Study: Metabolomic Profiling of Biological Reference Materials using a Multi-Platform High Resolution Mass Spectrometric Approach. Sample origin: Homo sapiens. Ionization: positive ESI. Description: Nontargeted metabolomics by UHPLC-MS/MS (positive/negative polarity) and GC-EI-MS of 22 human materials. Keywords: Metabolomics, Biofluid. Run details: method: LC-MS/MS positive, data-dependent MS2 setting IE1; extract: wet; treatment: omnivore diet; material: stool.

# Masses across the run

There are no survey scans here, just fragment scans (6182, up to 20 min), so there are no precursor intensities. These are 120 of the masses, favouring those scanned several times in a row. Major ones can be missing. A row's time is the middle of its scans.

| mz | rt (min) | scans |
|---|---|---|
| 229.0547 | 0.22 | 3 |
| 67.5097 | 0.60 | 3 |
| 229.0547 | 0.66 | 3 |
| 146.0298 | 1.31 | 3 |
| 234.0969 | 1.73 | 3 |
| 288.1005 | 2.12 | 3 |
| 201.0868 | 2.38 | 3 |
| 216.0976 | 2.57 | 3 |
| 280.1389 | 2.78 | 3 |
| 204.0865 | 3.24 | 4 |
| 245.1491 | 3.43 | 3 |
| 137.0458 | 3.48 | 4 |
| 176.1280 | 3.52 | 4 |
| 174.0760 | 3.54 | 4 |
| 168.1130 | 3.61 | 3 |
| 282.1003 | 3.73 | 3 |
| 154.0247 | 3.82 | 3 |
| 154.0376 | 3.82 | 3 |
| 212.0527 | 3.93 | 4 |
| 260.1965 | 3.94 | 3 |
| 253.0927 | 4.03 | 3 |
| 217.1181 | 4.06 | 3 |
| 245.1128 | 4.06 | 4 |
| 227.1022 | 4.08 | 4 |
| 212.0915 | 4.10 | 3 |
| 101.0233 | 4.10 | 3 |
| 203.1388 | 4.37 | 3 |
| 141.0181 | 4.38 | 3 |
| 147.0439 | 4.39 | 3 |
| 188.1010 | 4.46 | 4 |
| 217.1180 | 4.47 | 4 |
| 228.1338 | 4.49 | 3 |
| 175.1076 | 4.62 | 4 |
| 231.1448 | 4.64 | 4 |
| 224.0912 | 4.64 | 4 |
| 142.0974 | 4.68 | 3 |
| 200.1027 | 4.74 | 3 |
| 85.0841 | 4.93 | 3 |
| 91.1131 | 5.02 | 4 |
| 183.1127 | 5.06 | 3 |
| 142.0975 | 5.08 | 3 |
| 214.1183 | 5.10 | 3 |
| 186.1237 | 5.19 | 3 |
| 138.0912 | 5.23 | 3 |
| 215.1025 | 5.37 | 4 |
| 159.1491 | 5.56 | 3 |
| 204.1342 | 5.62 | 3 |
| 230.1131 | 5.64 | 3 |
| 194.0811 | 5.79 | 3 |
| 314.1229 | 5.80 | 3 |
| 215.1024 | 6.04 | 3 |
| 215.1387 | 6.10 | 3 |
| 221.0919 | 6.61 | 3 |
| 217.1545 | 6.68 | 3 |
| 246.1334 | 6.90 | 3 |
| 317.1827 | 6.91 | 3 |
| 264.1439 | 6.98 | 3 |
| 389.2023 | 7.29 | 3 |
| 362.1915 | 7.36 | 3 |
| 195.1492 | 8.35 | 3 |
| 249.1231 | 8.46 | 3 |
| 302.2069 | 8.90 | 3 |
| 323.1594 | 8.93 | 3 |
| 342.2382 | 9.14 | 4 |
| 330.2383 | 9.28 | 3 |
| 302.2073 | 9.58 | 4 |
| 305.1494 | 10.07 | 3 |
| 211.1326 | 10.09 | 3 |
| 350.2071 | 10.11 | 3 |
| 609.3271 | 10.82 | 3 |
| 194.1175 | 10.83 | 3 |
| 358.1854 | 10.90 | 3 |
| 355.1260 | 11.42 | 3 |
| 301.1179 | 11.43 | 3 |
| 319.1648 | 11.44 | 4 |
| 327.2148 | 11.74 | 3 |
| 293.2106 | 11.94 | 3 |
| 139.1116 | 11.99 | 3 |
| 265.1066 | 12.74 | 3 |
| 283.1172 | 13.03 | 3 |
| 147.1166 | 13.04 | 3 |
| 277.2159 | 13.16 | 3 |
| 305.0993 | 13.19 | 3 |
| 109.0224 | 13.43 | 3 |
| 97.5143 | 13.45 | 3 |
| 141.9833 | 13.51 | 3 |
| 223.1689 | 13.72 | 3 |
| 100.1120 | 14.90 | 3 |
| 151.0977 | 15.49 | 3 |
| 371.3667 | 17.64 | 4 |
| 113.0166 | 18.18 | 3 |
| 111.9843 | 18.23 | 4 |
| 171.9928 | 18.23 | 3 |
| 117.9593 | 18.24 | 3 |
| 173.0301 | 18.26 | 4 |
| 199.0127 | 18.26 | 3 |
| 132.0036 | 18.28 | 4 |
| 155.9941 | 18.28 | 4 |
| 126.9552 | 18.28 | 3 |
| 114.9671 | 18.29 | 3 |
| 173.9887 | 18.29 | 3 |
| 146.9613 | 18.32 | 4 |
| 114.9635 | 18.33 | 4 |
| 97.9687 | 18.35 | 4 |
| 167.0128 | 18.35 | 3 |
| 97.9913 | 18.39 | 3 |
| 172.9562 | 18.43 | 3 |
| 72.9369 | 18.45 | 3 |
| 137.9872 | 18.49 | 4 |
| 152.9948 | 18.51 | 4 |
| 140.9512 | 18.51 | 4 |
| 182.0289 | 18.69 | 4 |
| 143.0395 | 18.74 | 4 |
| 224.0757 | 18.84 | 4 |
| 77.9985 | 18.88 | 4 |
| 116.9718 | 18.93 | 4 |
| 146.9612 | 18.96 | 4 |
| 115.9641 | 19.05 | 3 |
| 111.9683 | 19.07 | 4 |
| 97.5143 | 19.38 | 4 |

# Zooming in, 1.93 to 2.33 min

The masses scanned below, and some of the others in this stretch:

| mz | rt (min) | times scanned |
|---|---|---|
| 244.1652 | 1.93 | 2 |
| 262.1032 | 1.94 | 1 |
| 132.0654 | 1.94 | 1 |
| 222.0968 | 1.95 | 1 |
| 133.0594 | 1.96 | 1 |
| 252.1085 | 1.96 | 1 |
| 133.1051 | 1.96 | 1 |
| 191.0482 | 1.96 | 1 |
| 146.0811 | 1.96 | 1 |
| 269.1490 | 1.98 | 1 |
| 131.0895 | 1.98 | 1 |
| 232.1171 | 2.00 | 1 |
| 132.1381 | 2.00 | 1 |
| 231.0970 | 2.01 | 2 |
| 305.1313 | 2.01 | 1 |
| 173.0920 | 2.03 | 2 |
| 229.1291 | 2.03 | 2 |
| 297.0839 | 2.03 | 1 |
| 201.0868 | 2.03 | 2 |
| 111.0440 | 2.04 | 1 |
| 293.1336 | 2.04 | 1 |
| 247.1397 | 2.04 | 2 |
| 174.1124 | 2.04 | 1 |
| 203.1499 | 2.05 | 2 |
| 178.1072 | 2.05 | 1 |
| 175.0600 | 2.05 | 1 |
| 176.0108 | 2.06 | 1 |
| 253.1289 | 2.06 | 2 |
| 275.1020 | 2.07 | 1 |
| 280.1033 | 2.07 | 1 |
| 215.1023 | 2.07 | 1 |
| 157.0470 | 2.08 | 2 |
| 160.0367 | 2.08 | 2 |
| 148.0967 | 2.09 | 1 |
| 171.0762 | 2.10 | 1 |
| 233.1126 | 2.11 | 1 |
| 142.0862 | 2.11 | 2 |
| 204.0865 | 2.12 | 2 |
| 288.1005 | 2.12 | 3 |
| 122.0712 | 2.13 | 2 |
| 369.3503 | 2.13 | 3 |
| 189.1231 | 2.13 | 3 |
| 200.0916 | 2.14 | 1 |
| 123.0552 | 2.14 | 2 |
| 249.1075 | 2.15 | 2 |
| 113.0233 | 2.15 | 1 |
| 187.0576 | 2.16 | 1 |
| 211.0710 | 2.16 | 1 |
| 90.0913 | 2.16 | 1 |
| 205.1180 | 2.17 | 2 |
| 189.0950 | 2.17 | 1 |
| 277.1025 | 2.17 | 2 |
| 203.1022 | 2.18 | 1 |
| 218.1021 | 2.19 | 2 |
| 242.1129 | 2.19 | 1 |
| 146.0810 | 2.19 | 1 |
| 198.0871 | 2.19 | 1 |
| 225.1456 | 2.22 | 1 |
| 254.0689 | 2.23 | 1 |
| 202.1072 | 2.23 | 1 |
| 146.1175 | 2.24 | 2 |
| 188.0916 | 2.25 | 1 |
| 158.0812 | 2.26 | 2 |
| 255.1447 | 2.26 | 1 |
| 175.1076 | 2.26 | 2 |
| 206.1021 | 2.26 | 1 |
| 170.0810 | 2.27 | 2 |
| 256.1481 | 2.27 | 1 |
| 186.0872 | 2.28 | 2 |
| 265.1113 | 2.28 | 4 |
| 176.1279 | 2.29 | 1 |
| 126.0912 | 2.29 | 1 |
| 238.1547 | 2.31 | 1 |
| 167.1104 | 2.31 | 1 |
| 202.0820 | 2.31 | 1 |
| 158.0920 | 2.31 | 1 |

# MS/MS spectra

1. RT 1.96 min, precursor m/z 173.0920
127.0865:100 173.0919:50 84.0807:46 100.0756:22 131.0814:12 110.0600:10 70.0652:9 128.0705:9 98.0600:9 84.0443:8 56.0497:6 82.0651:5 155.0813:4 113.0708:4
The ion is C7H13N2O3+.
Peak assignments:
56.0497 C3H6N+ (C4H7NO3 lost)
70.0652 C4H8N+ (C3H5NO3 lost)
82.0651 C5H8N+ (C2H5NO3 lost)
84.0443 C4H6NO+ (C3H7NO2 lost)
84.0807 C5H10N+ (C2H3NO3 lost)
98.0600 C5H8NO+ (C2H5NO2 lost)
100.0756 C5H10NO+ (C2H3NO2 lost)
110.0600 C6H8NO+ (CH5NO2 lost)
127.0865 C6H11N2O+ (CH2O2 lost)
128.0705 C6H10NO2+ (CH3NO lost)
131.0814 C5H11N2O2+ (C2H2O lost)
155.0813 C7H11N2O2+ (H2O lost)
173.0919 precursor

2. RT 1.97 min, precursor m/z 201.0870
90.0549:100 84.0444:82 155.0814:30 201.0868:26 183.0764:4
Level 3: related to the [M+H]+ ion of Pyroglutamylglycine, O=C(O)CNC(=O)C1CCC(=O)N1, with +CH2 (+14.0157 Da). 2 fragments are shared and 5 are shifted. Formula C8H12N2O4, [M+H]+. The scaffold is a hypothesis.
Peak assignments:
84.0444 C4H6NO+ (C4H7NO3 lost)
90.0549 C3H8NO2+ (C5H5NO2 lost)
155.0814 C7H11N2O2+ (CH2O2 lost)
183.0764 C8H11N2O3+ (H2O lost)
201.0868 precursor

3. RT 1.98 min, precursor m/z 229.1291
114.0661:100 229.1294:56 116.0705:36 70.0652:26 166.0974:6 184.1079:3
Putatively N(delta)-(5-Methyl-4-oxo-2-imidazolin-2-yl)ornithine (C9H16N4O3, [M+H]+): CC1N=C(NCCCC(N)C(=O)O)NC1=O The isomer Cc1[nH]c(NCCCC(N)C(=O)O)nc1O fits about as well.
Peak assignments:
70.0652 C4H8N+ (C5H9N3O3 lost)
114.0661 C4H8N3O+ (C5H9NO2 lost)
116.0705 C5H10NO2+ (C4H7N3O lost)
166.0974 C8H12N3O+ (CH5NO2 lost)
184.1079 C8H14N3O2+ (CH3NO lost)
229.1294 precursor

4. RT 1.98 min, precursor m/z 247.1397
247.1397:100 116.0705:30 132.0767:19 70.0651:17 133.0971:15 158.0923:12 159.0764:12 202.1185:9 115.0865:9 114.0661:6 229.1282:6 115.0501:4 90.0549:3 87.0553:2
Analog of Targinine (CNC(=N)NCCCC(N)C(=O)O); mass difference +58.0055, +C2H2O2. (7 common, 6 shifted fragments) Ion C9H19N4O4+, neutral C9H18N4O4. The formula is firmer than the structure.
Peak assignments:
70.0651 C4H8N+ (C5H11N3O4 lost)
115.0501 C4H7N2O2+ (C5H12N2O2 lost)
115.0865 C5H11N2O+ (C4H8N2O3 lost)
116.0705 C5H10NO2+ (C4H9N3O2 lost)
132.0767 C4H10N3O2+ (C5H9NO2 lost)
133.0971 C5H13N2O2+ (C4H6N2O2 lost)
158.0923 C6H12N3O2+ (C3H7NO2 lost)
202.1185 C8H16N3O3+ (CH3NO lost)
247.1397 precursor

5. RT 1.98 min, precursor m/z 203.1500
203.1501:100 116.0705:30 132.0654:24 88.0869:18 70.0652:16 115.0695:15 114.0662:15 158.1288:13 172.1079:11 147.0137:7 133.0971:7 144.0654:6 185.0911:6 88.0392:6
Ion C8H19N4O2+, likely [M+H]+ of C8H18N4O2; structure open. Likely class: Carboxylic acids and derivatives.
Peak assignments:
70.0652 C4H8N+ (C4H11N3O2 lost)
88.0392 C3H6NO2+ (C5H13N3 lost)
88.0869 C3H10N3+ (C5H9NO2 lost)
114.0662 C4H8N3O+ (C4H11NO lost)
116.0705 C5H10NO2+ (C3H9N3 lost)
133.0971 C5H13N2O2+ (C3H6N2 lost)
158.1288 C7H16N3O+ (CH3NO lost)
172.1079 C7H14N3O2+ (CH5N lost)
203.1501 precursor
Ranked candidates for C8H18N4O2 [M+H]+:
0.20 Symmetric dimethylarginine, CN=C(NC)NCCCC(N)C(=O)O
0.80 something else

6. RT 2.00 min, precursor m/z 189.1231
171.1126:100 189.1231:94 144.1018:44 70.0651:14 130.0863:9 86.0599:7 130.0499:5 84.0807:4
Ion C8H17N2O3+, likely [M+H]+ of C8H16N2O3; structure open.
Peak assignments:
70.0651 C4H8N+ (C4H9NO3 lost)
86.0599 C4H8NO+ (C4H9NO2 lost)
130.0499 C5H8NO3+ (C3H9N lost)
130.0863 C6H12NO2+ (C2H5NO lost)
144.1018 C7H14NO2+ (CH3NO lost)
171.1126 C8H15N2O2+ (H2O lost)
189.1231 precursor

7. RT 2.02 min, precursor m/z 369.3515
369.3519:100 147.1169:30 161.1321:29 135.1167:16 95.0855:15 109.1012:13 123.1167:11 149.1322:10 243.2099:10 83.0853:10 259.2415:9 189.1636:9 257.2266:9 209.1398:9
The ion is C27H45+. Likely class: Steroids and steroid derivatives.
Peak assignments:
83.0853 C6H11+
95.0855 C7H11+
109.1012 C8H13+
123.1167 C9H15+
135.1167 C10H15+
147.1169 C11H15+
149.1322 C11H17+
161.1321 C12H17+
189.1636 C14H21+ (C13H24 lost)
243.2099 C18H27+ (C9H18 lost)
257.2266 C19H29+ (C8H16 lost)
259.2415 C19H31+ (C8H14 lost)
369.3519 precursor

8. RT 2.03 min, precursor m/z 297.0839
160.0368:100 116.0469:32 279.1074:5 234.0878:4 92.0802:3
Tentative composition C14H14N2NaO4+.
Peak assignments:
116.0469 C6H7NNa+ (C8H7NO4 lost)
160.0368 C7H7NNaO2+ (C7H7NO2 lost)

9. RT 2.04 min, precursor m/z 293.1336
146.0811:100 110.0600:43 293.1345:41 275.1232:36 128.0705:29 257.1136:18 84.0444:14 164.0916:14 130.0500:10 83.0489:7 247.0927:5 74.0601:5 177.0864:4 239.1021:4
Ion C11H21N2O7+, likely [M+H]+ of C11H20N2O7; structure open.
Peak assignments:
74.0601 C3H8NO+
83.0489 C5H7O+
84.0444 C4H6NO+
110.0600 C6H8NO+ (C5H13NO6 lost)
128.0705 C6H10NO2+ (C5H11NO5 lost)
130.0500 C5H8NO3+ (C6H13NO4 lost)
146.0811 C6H12NO3+ (C5H9NO4 lost)
164.0916 C6H14NO4+ (C5H7NO3 lost)
177.0864 C6H13N2O4+ (C5H8O3 lost)
239.1021 C11H15N2O4+ (3 H2O lost)
247.0927 C9H15N2O6+ (C2H6O lost)
257.1136 C11H17N2O5+ (2 H2O lost)
275.1232 C11H19N2O6+ (H2O lost)
293.1345 precursor

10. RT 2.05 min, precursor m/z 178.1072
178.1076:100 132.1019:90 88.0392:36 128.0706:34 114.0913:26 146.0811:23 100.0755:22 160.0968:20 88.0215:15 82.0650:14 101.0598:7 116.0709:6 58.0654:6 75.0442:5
Ion C7H16NO4+, likely [M+H]+ of C7H15NO4; structure open.
Peak assignments:
58.0654 C3H8N+ (C4H8O4 lost)
75.0442 C3H7O2+ (C4H9NO2 lost)
82.0650 C5H8N+
88.0392 C3H6NO2+ (C4H10O2 lost)
100.0755 C5H10NO+ (C2H6O3 lost)
101.0598 C5H9O2+ (C2H7NO2 lost)
114.0913 C6H12NO+ (CH2O2 + H2O lost)
116.0709 C5H10NO2+ (C2H6O2 lost)
128.0706 C6H10NO2+
132.1019 C6H14NO2+ (CH2O2 lost)
146.0811 C6H12NO3+ (CH4O lost)
160.0968 C7H14NO3+ (H2O lost)
178.1076 precursor

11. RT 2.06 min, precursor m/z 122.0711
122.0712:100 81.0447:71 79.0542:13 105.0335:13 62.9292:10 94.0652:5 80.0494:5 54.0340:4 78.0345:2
The ion is C6H8N3+.
Peak assignments:
54.0340 C3H4N+ (C3H4N2 lost)
80.0494 C5H6N+ (CH2N2 lost)
81.0447 C4H5N2+ (C2H3N lost)
122.0712 precursor

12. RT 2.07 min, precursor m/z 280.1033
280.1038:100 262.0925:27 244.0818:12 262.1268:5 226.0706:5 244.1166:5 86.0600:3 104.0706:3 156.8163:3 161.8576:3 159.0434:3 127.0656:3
Neutral losses: H2O to 262.0925, 2 H2O to 244.0818, 3 H2O to 226.0706, C6H8O6 to 104.0706. Fragments with one fitting formula: 104.0706 C4H10NO2+, 86.0600 C4H8NO+. Candidate ion formulas, none certain: C11H22NO3S2+ 0.15. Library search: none.

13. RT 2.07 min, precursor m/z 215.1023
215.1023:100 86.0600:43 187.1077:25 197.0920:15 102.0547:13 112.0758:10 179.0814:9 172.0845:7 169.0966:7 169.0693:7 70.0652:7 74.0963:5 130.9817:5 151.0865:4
The ion is C9H15N2O4+.
Peak assignments:
70.0652 C4H8N+ (C5H7NO4 lost)
74.0963 C4H12N+ (C5H3NO4 lost)
86.0600 C4H8NO+ (C5H7NO3 lost)
102.0547 C4H8NO2+ (C5H7NO2 lost)
112.0758 C6H10NO+ (C3H5NO3 lost)
151.0865 C8H11N2O+ (CH2O2 + H2O lost)
169.0966 C8H13N2O2+ (CH2O2 lost)
179.0814 C9H11N2O2+ (2 H2O lost)
187.1077 C8H15N2O3+ (CO lost)
197.0920 C9H13N2O3+ (H2O lost)
215.1023 precursor

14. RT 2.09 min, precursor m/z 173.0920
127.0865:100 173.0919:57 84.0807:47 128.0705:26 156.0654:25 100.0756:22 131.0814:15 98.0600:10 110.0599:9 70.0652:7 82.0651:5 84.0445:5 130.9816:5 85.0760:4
The ion is C7H13N2O3+.
Peak assignments:
70.0652 C4H8N+ (C3H5NO3 lost)
82.0651 C5H8N+ (C2H5NO3 lost)
84.0445 C4H6NO+ (C3H7NO2 lost)
84.0807 C5H10N+ (C2H3NO3 lost)
85.0760 C4H9N2+ (C3H4O3 lost)
98.0600 C5H8NO+ (C2H5NO2 lost)
100.0756 C5H10NO+ (C2H3NO2 lost)
110.0599 C6H8NO+ (CH5NO2 lost)
127.0865 C6H11N2O+ (CH2O2 lost)
128.0705 C6H10NO2+ (CH3NO lost)
131.0814 C5H11N2O2+ (C2H2O lost)
156.0654 C7H10NO3+ (NH3 lost)
173.0919 precursor

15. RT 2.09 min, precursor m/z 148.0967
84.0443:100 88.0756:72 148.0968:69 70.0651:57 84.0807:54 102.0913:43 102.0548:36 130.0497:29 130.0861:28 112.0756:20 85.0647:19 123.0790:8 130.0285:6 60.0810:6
The ion is C6H14NO3+.
Peak assignments:
60.0810 C3H10N+ (C3H4O3 lost)
70.0651 C4H8N+ (C2H6O3 lost)
84.0443 C4H6NO+
84.0807 C5H10N+ (CH2O2 + H2O lost)
85.0647 C5H9O+ (CH5NO2 lost)
88.0756 C4H10NO+ (C2H4O2 lost)
102.0548 C4H8NO2+ (C2H6O lost)
102.0913 C5H12NO+ (CH2O2 lost)
112.0756 C6H10NO+ (2 H2O lost)
130.0861 C6H12NO2+ (H2O lost)
148.0968 precursor

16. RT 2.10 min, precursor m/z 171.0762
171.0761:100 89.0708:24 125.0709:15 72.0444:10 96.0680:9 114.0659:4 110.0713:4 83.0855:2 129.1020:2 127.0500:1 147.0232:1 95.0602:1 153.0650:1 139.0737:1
Ion C7H11N2O3+, likely [M+H]+ of C7H10N2O3; structure open.
Peak assignments:
72.0444 C3H6NO+ (C4H5NO2 lost)
83.0855 C6H11+ (CN2O3 lost)
89.0708 C3H9N2O+ (C4H2O2 lost)
95.0602 C5H7N2+ (C2H4O3 lost)
125.0709 C6H9N2O+ (CH2O2 lost)
127.0500 C5H7N2O2+ (C2H4O lost)
153.0650 C7H9N2O2+ (H2O lost)
171.0761 precursor
Ranked candidates for C7H10N2O3 [M+H]+:
0.51 1-methyl-5-imidazolelactic acid, Cn1cncc1CC(O)C(=O)O
0.49 something else

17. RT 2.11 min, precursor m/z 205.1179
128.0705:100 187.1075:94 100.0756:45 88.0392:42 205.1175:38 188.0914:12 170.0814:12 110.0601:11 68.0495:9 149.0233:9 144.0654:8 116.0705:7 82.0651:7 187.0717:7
The ion is C8H17N2O4+.
Peak assignments:
68.0495 C4H6N+ (C4H11NO4 lost)
82.0651 C5H8N+ (C3H9NO4 lost)
88.0392 C3H6NO2+ (C5H11NO2 lost)
100.0756 C5H10NO+ (C3H7NO3 lost)
110.0601 C6H8NO+
116.0705 C5H10NO2+ (C3H7NO2 lost)
128.0705 C6H10NO2+ (C2H7NO2 lost)
144.0654 C6H10NO3+ (C2H7NO lost)
170.0814 C8H12NO3+ (H2O + NH3 lost)
187.1075 C8H15N2O3+ (H2O lost)
188.0914 C8H14NO4+ (NH3 lost)
205.1175 precursor
Ranked candidates for C8H16N2O4 [M+H]+:
0.10 CC(CC(N)=O)NC(C(=O)O)C(C)O
0.90 something else

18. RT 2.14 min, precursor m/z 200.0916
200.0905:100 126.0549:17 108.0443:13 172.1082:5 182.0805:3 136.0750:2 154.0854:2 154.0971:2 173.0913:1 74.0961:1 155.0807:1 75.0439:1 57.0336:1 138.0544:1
The ion is C9H14NO4+.
Peak assignments:
57.0336 C3H5O+ (C6H9NO3 lost)
75.0439 C3H7O2+ (C6H7NO2 lost)
108.0443 C6H6NO+ (C3H8O3 lost)
126.0549 C6H8NO2+ (C3H6O2 lost)
136.0750 C8H10NO+ (CH2O2 + H2O lost)
138.0544 C7H8NO2+ (C2H6O2 lost)
154.0854 C8H12NO2+ (CH2O2 lost)
182.0805 C9H12NO3+ (H2O lost)
200.0905 precursor

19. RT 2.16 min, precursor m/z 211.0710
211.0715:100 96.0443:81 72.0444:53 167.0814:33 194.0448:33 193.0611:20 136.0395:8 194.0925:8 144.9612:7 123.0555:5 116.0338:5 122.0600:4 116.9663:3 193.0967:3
The ion is C9H11N2O4+.
Peak assignments:
72.0444 C3H6NO+ (C6H5NO3 lost)
96.0443 C5H6NO+ (C4H5NO3 lost)
116.0338 C4H6NO3+ (C5H5NO lost)
122.0600 C7H8NO+ (C2H3NO3 lost)
123.0555 C6H7N2O+ (C3H4O3 lost)
136.0395 C7H6NO2+ (C2H5NO2 lost)
167.0814 C8H11N2O2+ (CO2 lost)
193.0611 C9H9N2O3+ (H2O lost)
194.0448 C9H8NO4+ (NH3 lost)
211.0715 precursor

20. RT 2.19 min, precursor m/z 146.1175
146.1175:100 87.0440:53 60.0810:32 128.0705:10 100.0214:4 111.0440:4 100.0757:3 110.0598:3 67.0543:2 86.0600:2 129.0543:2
The ion is C7H16NO2+.
Peak assignments:
60.0810 C3H10N+ (C4H6O2 lost)
67.0543 C5H7+
87.0440 C4H7O2+ (C3H9N lost)
100.0757 C5H10NO+ (C2H6O lost)
146.1175 precursor
Ranked candidates for C7H16NO2 [M]+:
0.40 Acetylcholine, CC(=O)OCC[N+](C)(C)C
0.13 Deoxycarnitine, C[N+](C)(C)CCCC(=O)O
0.47 something else

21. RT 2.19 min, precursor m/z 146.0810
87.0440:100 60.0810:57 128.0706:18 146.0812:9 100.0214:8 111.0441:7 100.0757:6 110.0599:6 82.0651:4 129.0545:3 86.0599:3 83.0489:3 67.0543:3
Ion C6H12NO3+, likely [M+H]+ of C6H11NO3; structure open.
Peak assignments:
60.0810 C3H10N+ (C3H2O3 lost)
87.0440 C4H7O2+ (C2H5NO lost)
100.0757 C5H10NO+ (CH2O2 lost)
110.0599 C6H8NO+ (2 H2O lost)
111.0441 C6H7O2+ (H2O + NH3 lost)
128.0706 C6H10NO2+ (H2O lost)
146.0812 precursor

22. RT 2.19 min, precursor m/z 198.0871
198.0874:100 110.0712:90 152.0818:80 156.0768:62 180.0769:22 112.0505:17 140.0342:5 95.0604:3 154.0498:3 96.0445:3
C8H11N3O3, seen as [M+H]+. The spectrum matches N-Acetylhistidine, CC(=O)NC(Cc1cnc[nH]1)C(=O)O (MSI level 2).
Peak assignments:
95.0604 C5H7N2+ (C3H5NO3 lost)
110.0712 C5H8N3+ histidine immonium
152.0818 C7H10N3O+ (CH2O2 lost)
156.0768 C6H10N3O2+ (C2H2O lost)
180.0769 C8H10N3O2+ (H2O lost)
198.0874 precursor

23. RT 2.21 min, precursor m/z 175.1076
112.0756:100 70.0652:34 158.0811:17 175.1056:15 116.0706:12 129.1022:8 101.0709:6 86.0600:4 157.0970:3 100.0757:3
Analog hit: Citrulline | NC(=O)NCCCC(N)C(=O)O | [M+H]+ | delta -0.9952 | +CH -N. 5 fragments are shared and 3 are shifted. Formula C7H14N2O3, [M+H]+. The scaffold is a hypothesis.
Peak assignments:
70.0652 C4H8N+ (C3H7NO3 lost)
86.0600 C4H8NO+ (C3H7NO2 lost)
112.0756 C6H10NO+ (CH5NO2 lost)
116.0706 C5H10NO2+ (C2H5NO lost)
129.1022 C6H13N2O+ (CH2O2 lost)
158.0811 C7H12NO3+ (NH3 lost)
175.1056 precursor

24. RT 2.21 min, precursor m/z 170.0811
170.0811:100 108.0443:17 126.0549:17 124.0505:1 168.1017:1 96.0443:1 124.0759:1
The ion is C8H12NO3+.
Peak assignments:
108.0443 C6H6NO+ (C2H6O2 lost)
126.0549 C6H8NO2+ (C2H4O lost)
170.0811 precursor

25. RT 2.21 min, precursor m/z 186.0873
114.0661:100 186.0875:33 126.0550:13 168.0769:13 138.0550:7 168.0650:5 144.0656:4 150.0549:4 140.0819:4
The ion is C7H12N3O3+.
Peak assignments:
114.0661 C4H8N3O+ (C3H4O2 lost)
126.0550 C6H8NO2+ (CH4N2O lost)
144.0656 C6H10NO3+ (CH2N2 lost)
168.0769 C7H10N3O2+ (H2O lost)
186.0875 precursor

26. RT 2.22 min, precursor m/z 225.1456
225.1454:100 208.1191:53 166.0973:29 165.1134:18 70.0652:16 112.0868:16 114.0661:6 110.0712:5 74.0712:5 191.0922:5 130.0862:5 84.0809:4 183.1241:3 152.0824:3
Ion C9H17N6O+, likely [M+H]+ of C9H16N6O; structure open.
Peak assignments:
70.0652 C4H8N+ (C5H9N5O lost)
84.0809 C5H10N+ (C4H7N5O lost)
110.0712 C5H8N3+ (C4H9N3O lost)
112.0868 C5H10N3+ (C4H7N3O lost)
114.0661 C4H8N3O+ (C5H9N3 lost)
152.0824 C7H10N3O+ (C2H7N3 lost)
165.1134 C8H13N4+ (CH4N2O lost)
166.0973 C8H12N3O+ (CH5N3 lost)
183.1241 C8H15N4O+ (CH2N2 lost)
208.1191 C9H14N5O+ (NH3 lost)
225.1454 precursor
Ranked candidates for C9H16N6O [M+H]+:
0.10 12,12-Dideoxydecarbamoylsaxitoxin, N=C1NC2C(CO)NC(=N)N3CCCC23N1
0.07 CC1NC(=N)N2CCC(O)C23NC(=N)NC13
0.05 CN1C(=N)NC(=O)C1=CCCCNC(=N)N (in silico)
0.78 something else

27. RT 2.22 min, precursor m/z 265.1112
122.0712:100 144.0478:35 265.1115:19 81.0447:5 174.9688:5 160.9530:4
Tentative composition C12H17N4OS+.
Peak assignments:
81.0447 C4H5N2+ (C8H12N2OS lost)
122.0712 C6H8N3+ (C6H9NOS lost)
144.0478 C6H10NOS+ (C6H7N3 lost)
265.1115 precursor

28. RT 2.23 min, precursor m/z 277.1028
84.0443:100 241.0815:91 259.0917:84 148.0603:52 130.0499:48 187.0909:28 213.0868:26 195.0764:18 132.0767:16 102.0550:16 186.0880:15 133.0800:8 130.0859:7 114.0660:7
Ion C10H17N2O7+, likely [M+H]+ of C10H16N2O7; structure open.
Peak assignments:
84.0443 C4H6NO+ (C6H11NO6 lost)
102.0550 C4H8NO2+ (C6H9NO5 lost)
130.0499 C5H8NO3+ (C5H9NO4 lost)
130.0859 C6H12NO2+ (C4H5NO5 lost)
148.0603 C5H10NO4+ (C5H7NO3 lost)
195.0764 C9H11N2O3+
213.0868 C9H13N2O4+ (CH2O2 + H2O lost)
241.0815 C10H13N2O5+ (2 H2O lost)
259.0917 C10H15N2O6+ (H2O lost)
Ranked candidates for C10H16N2O7 [M+H]+:
0.19 Glu-glu, NC(CCC(=O)O)C(=O)NC(CCC(=O)O)C(=O)O
0.04 .gamma.-Glutamyl-L-glutamic Acid, NC(CCC(=O)NC(CCC(=O)O)C(=O)O)C(=O)O
0.77 something else

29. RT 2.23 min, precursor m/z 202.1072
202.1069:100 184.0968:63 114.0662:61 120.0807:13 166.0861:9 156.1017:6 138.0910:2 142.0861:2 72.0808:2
Ion C9H16NO4+, likely [M+H]+ of C9H15NO4; structure open.
Peak assignments:
120.0807 C8H10N+
156.1017 C8H14NO2+ (CH2O2 lost)
166.0861 C9H12NO2+ (2 H2O lost)
184.0968 C9H14NO3+ (H2O lost)
202.1069 precursor

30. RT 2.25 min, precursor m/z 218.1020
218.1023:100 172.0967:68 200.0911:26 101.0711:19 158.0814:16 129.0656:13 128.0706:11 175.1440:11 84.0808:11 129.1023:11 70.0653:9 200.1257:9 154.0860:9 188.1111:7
The ion is C9H16NO5+.
Peak assignments:
70.0653 C4H8N+ (C5H8O5 lost)
84.0808 C5H10N+ (C4H6O5 lost)
128.0706 C6H10NO2+ (C3H6O3 lost)
154.0860 C8H12NO2+ (CH2O2 + H2O lost)
158.0814 C7H12NO3+ (C2H4O2 lost)
172.0967 C8H14NO3+ (CH2O2 lost)
200.0911 C9H14NO4+ (H2O lost)
218.1023 precursor
Ranked candidates:
0.07 CC(C(=O)O)N1CC(O)C(O)C(O)C1CO as [M+H-H2O]+
0.06 O=C(O)C1CCC(O)C2C(O)C(O)CN12 as [M+H]+
0.87 something else

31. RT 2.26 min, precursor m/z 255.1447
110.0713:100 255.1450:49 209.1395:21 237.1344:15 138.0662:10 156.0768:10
C11H18N4O3, [M+H]+: histidyl-dl-valine or an isomer (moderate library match). CC(C)C(NC(=O)C(N)Cc1cnc[nH]1)C(=O)O.
Peak assignments:
110.0713 C5H8N3+ (C6H11NO3 lost)
138.0662 C6H8N3O+ (C5H11NO2 lost)
156.0768 C6H10N3O2+ (C5H9NO lost)
209.1395 C10H17N4O+ (CH2O2 lost)
237.1344 C11H17N4O2+ (H2O lost)
255.1450 precursor

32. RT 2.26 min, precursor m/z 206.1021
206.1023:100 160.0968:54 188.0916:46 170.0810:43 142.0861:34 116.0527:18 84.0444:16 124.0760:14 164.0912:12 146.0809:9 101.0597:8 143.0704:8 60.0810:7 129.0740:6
Ion C8H16NO5+, likely [M+H]+ of C8H15NO5; structure open.
Peak assignments:
60.0810 C3H10N+ (C5H6O5 lost)
84.0444 C4H6NO+ (C4H10O4 lost)
101.0597 C5H9O2+ (C3H7NO3 lost)
124.0760 C7H10NO+
142.0861 C7H12NO2+ (CH2O2 + H2O lost)
143.0704 C7H11O3+ (CH5NO2 lost)
146.0809 C6H12NO3+ (C2H4O2 lost)
160.0968 C7H14NO3+ (CH2O2 lost)
164.0912 C6H14NO4+ (C2H2O lost)
170.0810 C8H12NO3+ (2 H2O lost)
188.0916 C8H14NO4+ (H2O lost)
206.1023 precursor

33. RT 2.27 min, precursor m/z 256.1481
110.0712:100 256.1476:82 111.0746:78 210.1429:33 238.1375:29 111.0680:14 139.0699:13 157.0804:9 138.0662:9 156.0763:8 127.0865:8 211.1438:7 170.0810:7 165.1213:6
Tentative composition C11H19N4O3+. The selected precursor is its M+1 isotope peak.

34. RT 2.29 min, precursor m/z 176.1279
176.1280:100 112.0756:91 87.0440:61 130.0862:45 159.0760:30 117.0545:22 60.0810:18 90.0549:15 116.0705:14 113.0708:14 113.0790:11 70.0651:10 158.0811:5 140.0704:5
The ion is C8H18NO3+.
Peak assignments:
60.0810 C3H10N+ (C5H8O3 lost)
70.0651 C4H8N+ (C4H10O3 lost)
87.0440 C4H7O2+ (C4H11NO lost)
90.0549 C3H8NO2+ (C5H10O lost)
112.0756 C6H10NO+
116.0705 C5H10NO2+ (C3H8O lost)
117.0545 C5H9O3+ (C3H9N lost)
130.0862 C6H12NO2+ (C2H6O lost)
176.1280 precursor

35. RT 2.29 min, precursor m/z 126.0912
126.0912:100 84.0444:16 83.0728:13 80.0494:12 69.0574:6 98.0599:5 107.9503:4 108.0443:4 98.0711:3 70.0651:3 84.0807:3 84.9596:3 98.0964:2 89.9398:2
The ion is C7H12NO+.
Peak assignments:
70.0651 C4H8N+ (C3H4O lost)
80.0494 C5H6N+ (C2H6O lost)
84.0444 C4H6NO+ (C3H6 lost)
84.0807 C5H10N+ (C2H2O lost)
98.0599 C5H8NO+ (C2H4 lost)
98.0964 C6H12N+ (CO lost)
126.0912 precursor

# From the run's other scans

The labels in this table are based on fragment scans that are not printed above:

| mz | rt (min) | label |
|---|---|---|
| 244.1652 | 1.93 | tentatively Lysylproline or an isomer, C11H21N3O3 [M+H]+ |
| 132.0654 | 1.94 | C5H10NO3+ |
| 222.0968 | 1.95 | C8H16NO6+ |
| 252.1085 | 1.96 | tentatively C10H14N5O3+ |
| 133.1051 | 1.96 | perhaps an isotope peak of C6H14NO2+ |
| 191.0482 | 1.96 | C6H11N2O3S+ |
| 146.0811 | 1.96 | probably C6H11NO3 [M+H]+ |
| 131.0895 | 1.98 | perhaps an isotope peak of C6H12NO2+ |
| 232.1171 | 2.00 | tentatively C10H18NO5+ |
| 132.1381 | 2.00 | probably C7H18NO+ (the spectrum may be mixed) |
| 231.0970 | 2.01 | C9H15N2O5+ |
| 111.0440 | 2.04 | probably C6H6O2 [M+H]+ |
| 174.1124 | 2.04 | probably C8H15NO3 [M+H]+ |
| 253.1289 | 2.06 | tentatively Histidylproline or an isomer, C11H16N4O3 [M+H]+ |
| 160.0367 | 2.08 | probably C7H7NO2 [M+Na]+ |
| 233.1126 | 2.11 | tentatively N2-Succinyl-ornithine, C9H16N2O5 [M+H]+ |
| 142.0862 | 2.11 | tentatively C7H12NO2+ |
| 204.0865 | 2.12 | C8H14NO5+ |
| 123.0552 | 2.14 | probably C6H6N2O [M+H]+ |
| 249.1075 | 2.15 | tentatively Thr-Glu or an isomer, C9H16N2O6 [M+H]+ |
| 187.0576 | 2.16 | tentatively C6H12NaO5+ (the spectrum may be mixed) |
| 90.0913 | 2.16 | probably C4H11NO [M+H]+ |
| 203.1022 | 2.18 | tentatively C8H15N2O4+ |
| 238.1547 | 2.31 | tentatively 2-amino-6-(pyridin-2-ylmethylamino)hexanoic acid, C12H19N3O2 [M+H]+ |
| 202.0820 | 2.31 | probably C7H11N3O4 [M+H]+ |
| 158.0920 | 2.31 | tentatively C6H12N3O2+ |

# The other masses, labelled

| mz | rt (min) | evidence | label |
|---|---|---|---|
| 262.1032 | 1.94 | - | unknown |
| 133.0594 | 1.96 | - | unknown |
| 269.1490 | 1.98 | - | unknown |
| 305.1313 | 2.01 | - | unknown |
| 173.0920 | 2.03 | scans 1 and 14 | C7H13N2O3+ |
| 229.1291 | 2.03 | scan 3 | putatively N(delta)-(5-Methyl-4-oxo-2-imidazolin-2-yl)ornithine or an isomer, C9H16N4O3 [M+H]+ |
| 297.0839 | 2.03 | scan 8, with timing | probably [2M+Na]+ of the molecule that gives 160.0367 (C7H7NO2) |
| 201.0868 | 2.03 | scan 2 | probably C8H12N2O4 [M+H]+ |
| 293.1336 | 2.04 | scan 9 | probably C11H20N2O7 [M+H]+ |
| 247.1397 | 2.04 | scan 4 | C9H19N4O4+ |
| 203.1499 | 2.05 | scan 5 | probably C8H18N4O2 [M+H]+ |
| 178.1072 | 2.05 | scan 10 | probably C7H15NO4 [M+H]+ |
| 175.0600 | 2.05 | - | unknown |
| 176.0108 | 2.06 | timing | probably [M+K]+ of the molecule that gives 160.0367 (C7H7NO2) |
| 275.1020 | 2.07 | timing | probably [2M+H]+ of the molecule that gives 160.0367 (C7H7NO2) |
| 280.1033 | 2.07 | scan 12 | unknown |
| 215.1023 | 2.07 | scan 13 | C9H15N2O4+ |
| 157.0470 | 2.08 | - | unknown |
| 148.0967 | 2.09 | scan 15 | C6H14NO3+ |
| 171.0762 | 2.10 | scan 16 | probably C7H10N2O3 [M+H]+ |
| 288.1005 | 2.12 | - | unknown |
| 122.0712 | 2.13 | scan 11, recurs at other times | C6H8N3+ (perhaps background, or a peak's tail) |
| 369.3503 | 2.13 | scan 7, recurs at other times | C27H45+ (perhaps background, or a peak's tail) |
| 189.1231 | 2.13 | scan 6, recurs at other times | probably C8H16N2O3 [M+H]+ (perhaps background, or a peak's tail) |
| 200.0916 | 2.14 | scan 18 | C9H14NO4+ |
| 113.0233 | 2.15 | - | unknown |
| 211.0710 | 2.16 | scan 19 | C9H11N2O4+ |
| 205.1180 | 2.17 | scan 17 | C8H17N2O4+ |
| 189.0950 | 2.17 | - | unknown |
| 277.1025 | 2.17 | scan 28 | probably C10H16N2O7 [M+H]+ |
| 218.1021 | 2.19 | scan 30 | C9H16NO5+ |
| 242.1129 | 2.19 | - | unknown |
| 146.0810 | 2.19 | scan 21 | probably C6H11NO3 [M+H]+ |
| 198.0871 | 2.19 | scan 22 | putatively N-Acetylhistidine, C8H11N3O3 [M+H]+ |
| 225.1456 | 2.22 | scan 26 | probably C9H16N6O [M+H]+ |
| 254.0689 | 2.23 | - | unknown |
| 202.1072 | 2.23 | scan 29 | probably C9H15NO4 [M+H]+ |
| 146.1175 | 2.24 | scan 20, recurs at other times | C7H16NO2+ (perhaps background, or a peak's tail) |
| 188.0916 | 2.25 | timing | probably [M+H-H2O]+ of the molecule that gives 206.1021 (C8H15NO5) |
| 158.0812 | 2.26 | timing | probably [M+H-NH3]+ of the molecule that gives 175.1076 (C7H14N2O3) |
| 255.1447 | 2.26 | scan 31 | tentatively histidyl-dl-valine or an isomer, C11H18N4O3 [M+H]+ |
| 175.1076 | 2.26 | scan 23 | probably C7H14N2O3 [M+H]+ |
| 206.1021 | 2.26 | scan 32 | probably C8H15NO5 [M+H]+ |
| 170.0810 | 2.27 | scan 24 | C8H12NO3+ |
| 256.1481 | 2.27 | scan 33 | perhaps an isotope peak of C11H19N4O3+ |
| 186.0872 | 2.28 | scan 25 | C7H12N3O3+ |
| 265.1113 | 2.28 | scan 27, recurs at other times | tentatively C12H17N4OS+ (perhaps background, or a peak's tail) |
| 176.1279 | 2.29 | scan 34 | C8H18NO3+ |
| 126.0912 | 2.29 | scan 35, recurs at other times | C7H12NO+ (perhaps background, or a peak's tail) |
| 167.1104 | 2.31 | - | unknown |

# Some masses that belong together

- At 2.08 min, 4 masses probably come from one molecule, C7H7NO2: 160.0367 [M+Na]+, 176.0108 [M+K]+, 275.1020 [2M+H]+ and 297.0839 [2M+Na]+.
- At 2.26 min, 2 masses probably come from one molecule, C7H14N2O3: 175.1076 [M+H]+ and 158.0812 [M+H-NH3]+.
- At 2.26 min, 2 masses probably come from one molecule, C8H15NO5: 206.1021 [M+H]+ and 188.0916 [M+H-H2O]+.